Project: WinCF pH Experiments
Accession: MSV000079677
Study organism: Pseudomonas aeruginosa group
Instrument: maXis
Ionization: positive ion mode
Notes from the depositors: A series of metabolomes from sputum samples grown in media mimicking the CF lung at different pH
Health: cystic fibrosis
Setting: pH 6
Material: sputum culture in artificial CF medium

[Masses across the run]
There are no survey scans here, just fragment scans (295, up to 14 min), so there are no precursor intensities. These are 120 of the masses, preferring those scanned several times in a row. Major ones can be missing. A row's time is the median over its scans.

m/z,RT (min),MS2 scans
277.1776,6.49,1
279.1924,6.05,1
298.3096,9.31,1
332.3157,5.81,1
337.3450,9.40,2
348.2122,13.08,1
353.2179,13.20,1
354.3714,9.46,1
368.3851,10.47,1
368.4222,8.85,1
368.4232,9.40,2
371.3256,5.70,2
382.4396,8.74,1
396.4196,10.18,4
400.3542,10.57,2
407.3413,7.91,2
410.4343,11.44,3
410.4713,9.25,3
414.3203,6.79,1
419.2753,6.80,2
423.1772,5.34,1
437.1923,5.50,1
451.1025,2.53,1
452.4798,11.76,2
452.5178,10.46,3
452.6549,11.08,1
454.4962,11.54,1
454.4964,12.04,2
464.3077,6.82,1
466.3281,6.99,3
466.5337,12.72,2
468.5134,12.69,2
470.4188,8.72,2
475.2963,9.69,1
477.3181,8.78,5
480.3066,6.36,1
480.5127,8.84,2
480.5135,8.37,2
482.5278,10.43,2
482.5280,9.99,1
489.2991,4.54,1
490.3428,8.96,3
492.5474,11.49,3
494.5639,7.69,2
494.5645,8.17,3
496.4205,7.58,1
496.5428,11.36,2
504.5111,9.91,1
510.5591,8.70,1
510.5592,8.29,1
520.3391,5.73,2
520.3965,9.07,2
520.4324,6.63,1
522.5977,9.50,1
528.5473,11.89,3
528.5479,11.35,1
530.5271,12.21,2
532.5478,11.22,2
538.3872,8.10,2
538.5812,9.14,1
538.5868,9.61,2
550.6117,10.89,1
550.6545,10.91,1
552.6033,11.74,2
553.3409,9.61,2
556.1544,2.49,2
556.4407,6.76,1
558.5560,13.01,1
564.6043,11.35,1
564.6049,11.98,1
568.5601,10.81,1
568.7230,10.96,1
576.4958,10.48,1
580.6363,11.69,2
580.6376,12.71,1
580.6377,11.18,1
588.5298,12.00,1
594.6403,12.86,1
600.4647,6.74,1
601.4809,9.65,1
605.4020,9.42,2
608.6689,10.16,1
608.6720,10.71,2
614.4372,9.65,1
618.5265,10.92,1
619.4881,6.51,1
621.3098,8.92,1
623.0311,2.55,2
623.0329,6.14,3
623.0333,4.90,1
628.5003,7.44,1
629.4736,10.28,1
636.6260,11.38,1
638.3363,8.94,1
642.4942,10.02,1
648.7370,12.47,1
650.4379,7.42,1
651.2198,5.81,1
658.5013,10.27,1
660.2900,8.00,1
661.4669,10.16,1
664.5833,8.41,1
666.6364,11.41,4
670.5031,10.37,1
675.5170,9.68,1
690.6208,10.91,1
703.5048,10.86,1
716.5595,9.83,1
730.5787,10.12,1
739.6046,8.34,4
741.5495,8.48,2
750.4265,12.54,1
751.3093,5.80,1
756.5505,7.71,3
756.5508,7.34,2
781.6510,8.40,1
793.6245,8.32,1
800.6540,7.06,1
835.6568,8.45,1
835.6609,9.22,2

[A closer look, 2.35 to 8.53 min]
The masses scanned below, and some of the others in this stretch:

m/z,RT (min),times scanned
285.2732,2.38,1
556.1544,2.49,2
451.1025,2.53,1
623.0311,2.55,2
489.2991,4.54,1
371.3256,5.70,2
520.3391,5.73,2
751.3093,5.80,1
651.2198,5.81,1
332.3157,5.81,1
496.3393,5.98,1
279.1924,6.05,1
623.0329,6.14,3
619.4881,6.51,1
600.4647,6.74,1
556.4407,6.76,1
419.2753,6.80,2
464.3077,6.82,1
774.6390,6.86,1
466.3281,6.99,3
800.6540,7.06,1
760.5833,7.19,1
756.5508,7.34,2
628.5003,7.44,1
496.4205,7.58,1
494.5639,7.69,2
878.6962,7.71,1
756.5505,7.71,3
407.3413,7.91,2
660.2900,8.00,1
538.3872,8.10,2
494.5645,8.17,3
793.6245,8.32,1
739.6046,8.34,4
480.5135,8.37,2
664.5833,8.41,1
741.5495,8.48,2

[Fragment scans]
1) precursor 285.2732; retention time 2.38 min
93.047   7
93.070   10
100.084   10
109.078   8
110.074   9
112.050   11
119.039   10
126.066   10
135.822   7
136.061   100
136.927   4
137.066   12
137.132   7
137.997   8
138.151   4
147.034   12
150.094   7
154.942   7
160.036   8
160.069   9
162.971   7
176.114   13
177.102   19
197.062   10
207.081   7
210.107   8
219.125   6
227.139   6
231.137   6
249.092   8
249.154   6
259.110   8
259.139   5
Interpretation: No confident match or formula.

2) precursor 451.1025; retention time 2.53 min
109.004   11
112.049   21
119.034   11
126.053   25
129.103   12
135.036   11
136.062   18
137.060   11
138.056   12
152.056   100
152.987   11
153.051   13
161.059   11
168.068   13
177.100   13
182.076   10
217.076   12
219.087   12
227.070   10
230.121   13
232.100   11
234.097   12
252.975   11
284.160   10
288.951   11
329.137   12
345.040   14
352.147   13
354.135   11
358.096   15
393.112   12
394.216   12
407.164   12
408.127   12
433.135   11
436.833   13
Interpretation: Small ions: 138.056 C7H8NO2+, 129.103 C6H13N2O+, 112.049 C4H6N3O+.

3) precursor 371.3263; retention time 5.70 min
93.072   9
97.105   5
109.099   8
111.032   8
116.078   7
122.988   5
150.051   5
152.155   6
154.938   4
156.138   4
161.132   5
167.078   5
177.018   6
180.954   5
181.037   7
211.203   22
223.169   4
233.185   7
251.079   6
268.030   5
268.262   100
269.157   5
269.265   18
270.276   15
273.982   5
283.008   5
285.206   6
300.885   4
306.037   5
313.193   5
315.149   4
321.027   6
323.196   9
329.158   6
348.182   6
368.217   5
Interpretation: Composition C21H43N2O3+; not identified further.
Annotated peaks:
m/z 268.262 C17H34NO+
m/z 233.185 C11H25N2O3+
m/z 161.132 C12H17+
m/z 156.138 C9H18NO+

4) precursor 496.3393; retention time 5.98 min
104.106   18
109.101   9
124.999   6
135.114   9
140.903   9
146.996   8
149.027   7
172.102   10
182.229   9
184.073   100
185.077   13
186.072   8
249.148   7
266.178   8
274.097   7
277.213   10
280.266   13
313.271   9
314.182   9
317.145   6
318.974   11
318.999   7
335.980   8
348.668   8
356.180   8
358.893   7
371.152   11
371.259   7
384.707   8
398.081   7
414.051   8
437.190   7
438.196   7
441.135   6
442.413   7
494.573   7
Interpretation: lysophosphatidylcholine; LPC 16:0; C24H50NO7P; [M+H]+.
Annotated peaks:
m/z 249.148 C15H21O3+
m/z 184.073 C5H15NO4P+
m/z 124.999 C2H6O4P+
m/z 109.101 C8H13+

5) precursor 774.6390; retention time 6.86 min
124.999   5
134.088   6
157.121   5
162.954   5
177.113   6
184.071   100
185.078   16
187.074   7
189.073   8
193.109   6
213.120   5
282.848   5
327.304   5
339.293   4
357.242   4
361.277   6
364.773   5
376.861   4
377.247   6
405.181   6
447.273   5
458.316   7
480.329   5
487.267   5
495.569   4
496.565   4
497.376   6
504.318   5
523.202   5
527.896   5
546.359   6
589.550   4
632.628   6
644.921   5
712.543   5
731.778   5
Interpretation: ether phosphatidylcholine; PC O-36:1; C44H88NO7P; [M+H]+.
Annotated peaks:
m/z 357.242 C23H33O3+
m/z 327.304 C24H39+
m/z 187.074 C12H11O2+
m/z 124.999 C2H6O4P+

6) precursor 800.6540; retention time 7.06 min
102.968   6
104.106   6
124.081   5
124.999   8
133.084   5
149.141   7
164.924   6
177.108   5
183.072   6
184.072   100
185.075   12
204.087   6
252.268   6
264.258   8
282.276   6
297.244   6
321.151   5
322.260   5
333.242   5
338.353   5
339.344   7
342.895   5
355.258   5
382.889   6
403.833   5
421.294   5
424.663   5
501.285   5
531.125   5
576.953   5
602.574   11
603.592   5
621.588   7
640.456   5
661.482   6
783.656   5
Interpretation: Level 3: PC O-38:2 | C46H90NO7P | [M+H]+.
Annotated peaks:
m/z 333.242 C21H33O3+
m/z 252.268 C17H34N+
m/z 184.072 C5H15NO4P+
m/z 124.999 C2H6O4P+
m/z 104.106 C5H14NO+

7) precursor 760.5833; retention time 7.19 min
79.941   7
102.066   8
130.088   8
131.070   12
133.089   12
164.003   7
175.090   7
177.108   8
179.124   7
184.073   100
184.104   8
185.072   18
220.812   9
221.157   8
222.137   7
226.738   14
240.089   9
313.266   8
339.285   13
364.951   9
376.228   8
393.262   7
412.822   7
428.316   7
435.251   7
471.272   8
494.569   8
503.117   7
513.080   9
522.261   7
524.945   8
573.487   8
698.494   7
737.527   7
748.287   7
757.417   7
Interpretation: Level 3: PC 34:1 | C42H82NO8P | [M+H]+. Only the total of carbons and double bonds is known.
Annotated peaks:
m/z 435.251 C21H40O7P+
m/z 393.262 C23H37O5+
m/z 184.073 C5H15NO4P+
m/z 131.070 C6H11O3+

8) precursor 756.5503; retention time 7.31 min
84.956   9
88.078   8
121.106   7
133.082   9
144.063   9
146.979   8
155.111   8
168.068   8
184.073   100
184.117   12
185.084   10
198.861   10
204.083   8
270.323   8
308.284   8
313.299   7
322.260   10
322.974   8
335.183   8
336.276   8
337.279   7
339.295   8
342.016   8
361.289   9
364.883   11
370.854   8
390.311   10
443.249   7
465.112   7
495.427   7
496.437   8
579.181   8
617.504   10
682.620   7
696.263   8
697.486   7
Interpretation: Tentatively the lipid PC 34:3 (C42H78NO8P, [M+H]+).
Annotated peaks:
m/z 617.504 C39H70O3P+
m/z 496.437 C30H58NO4+
m/z 390.311 C21H45NO3P+
m/z 361.289 C27H37+
m/z 336.276 C17H38NO5+
m/z 335.183 C19H27O5+
m/z 322.260 C16H36NO5+
m/z 184.073 C5H15NO4P+

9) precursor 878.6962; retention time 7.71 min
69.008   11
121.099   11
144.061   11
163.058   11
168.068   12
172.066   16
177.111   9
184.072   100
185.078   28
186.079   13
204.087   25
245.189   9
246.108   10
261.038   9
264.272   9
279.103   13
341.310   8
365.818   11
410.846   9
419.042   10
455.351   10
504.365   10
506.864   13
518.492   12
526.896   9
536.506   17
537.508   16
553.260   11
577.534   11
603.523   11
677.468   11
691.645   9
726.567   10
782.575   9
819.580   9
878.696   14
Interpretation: ether phosphatidylcholine; PC O-44:5; C52H96NO7P; [M+H]+.
Annotated peaks:
m/z 878.696 C52H97NO7P+ precursor
m/z 536.506 C34H66NO3+
m/z 518.492 C34H64NO2+
m/z 279.103 C18H15O3+
m/z 246.108 C7H21NO6P+
m/z 245.189 C17H25O+
m/z 184.072 C5H15NO4P+

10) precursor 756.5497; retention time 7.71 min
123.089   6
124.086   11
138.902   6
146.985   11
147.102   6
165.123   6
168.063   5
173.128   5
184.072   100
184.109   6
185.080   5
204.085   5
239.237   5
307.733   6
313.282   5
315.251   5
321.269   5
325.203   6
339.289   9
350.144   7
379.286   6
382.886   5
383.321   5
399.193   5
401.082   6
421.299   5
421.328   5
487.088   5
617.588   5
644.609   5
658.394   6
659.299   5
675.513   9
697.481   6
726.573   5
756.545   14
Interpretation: Best ion formula, uncertain: C42H79NO8P+.
Annotated peaks:
m/z 756.545 C42H79NO8P+ precursor
m/z 697.481 C39H70O8P+ (loss of C3H9N)
m/z 675.513 C41H72O5P+
m/z 617.588 C41H77O3+
m/z 379.286 C23H39O4+
m/z 339.289 C21H39O3+
m/z 315.251 C18H35O4+
m/z 239.237 C16H31O+
m/z 204.085 C8H14NO5+
m/z 185.080 C9H13O4+
m/z 184.109 C6H19NO3P+
m/z 147.102 C7H15O3+
m/z 146.985 C4H4O4P+

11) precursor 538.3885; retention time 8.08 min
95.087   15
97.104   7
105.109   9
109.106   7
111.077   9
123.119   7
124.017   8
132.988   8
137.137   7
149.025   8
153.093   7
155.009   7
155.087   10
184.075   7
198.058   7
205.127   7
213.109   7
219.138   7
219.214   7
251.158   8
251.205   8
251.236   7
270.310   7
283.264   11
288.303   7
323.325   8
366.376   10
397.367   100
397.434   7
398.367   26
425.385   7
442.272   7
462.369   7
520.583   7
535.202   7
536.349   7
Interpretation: Best ion formula, uncertain: C27H57NO7P+. Class: Glycerophospholipids.
Annotated peaks:
m/z 462.369 C25H53NO4P+ (loss of C2H4O3)
m/z 397.367 C25H49O3+
m/z 283.264 C18H35O2+
m/z 251.236 C17H31O+
m/z 219.138 C14H19O2+

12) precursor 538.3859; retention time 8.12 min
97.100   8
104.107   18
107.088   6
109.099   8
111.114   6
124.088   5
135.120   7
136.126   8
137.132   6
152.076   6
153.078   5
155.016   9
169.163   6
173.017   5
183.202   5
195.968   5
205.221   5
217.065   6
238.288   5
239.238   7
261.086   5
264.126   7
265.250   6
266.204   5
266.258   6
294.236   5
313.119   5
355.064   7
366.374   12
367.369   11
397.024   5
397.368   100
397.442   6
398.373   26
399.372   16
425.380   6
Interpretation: Level 3: LPE 22:0 | C27H56NO7P | [M+H]+.
Annotated peaks:
m/z 397.368 C25H49O3+
m/z 366.374 C24H48NO+
m/z 239.238 C16H31O+
m/z 137.132 C10H17+

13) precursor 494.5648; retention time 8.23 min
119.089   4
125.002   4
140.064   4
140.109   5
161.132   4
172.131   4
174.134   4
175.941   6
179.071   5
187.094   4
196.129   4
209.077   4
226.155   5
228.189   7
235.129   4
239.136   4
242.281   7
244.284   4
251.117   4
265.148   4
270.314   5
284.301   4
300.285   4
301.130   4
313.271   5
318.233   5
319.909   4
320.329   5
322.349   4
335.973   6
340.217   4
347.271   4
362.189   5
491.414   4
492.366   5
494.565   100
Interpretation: Best ion formula, uncertain: C34H72N+.

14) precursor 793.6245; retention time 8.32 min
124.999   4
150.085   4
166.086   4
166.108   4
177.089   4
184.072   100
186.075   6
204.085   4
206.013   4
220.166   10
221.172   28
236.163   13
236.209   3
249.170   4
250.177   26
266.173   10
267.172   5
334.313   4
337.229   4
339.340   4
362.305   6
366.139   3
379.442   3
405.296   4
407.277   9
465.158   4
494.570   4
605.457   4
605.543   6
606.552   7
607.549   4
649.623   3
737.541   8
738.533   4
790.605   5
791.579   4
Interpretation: Best ion formula, uncertain: C46H86N2O6P+.

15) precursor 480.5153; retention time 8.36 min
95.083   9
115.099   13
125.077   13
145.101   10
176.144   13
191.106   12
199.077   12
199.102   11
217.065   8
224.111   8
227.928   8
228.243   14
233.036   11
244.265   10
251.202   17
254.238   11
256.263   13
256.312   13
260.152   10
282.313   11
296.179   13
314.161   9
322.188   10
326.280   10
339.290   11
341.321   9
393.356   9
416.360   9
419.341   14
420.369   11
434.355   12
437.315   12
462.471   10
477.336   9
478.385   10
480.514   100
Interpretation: Best ion formula, uncertain: C32H66NO+. This scan alone may not settle the call.

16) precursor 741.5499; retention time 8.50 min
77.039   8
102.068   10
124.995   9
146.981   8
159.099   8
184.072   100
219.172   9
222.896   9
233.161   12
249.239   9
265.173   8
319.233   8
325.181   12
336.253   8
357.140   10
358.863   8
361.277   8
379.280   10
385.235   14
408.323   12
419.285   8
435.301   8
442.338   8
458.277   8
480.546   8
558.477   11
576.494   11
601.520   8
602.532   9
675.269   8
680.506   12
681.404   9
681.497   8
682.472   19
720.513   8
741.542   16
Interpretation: Tentatively the lipid SM 36:4;O3 (C41H77N2O7P, [M+H]+). This scan alone may not settle the call.
Annotated peaks:
m/z 681.497 C38H70N2O6P+ (loss of C3H8O)
m/z 408.323 C21H47NO4P+
m/z 336.253 C20H34NO3+
m/z 184.072 C5H15NO4P+
m/z 77.039 C6H5+

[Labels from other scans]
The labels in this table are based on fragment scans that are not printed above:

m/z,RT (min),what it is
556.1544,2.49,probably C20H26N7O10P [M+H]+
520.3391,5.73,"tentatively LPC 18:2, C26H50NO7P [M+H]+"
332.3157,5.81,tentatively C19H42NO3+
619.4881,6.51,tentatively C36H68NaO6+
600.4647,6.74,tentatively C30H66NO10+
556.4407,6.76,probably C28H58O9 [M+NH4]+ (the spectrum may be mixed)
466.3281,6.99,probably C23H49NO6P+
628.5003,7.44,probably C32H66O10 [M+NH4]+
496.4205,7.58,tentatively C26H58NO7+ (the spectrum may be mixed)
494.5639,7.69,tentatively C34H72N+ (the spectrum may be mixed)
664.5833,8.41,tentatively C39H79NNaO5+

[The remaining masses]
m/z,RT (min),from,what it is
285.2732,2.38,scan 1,no label
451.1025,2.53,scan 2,no label
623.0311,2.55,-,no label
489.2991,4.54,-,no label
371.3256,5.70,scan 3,C21H43N2O3+
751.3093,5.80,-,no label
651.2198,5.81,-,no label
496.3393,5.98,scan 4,"LPC 16:0, C24H50NO7P [M+H]+"
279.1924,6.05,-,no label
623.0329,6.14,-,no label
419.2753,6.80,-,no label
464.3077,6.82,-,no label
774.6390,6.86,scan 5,"PC O-36:1, C44H88NO7P [M+H]+"
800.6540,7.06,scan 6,"PC O-38:2, C46H90NO7P [M+H]+"
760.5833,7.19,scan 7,"PC 34:1, C42H82NO8P [M+H]+"
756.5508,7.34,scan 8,"tentatively PC 34:3, C42H78NO8P [M+H]+"
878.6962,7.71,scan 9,"PC O-44:5, C52H96NO7P [M+H]+"
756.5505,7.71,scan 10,tentatively C42H79NO8P+
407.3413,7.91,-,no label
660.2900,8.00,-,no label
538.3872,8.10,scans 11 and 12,"LPE 22:0, C27H56NO7P [M+H]+"
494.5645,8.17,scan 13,tentatively C34H72N+
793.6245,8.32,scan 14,tentatively C46H86N2O6P+
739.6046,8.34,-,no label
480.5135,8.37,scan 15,tentatively C32H66NO+
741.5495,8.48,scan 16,"tentatively SM 36:4;O3, C41H77N2O7P [M+H]+"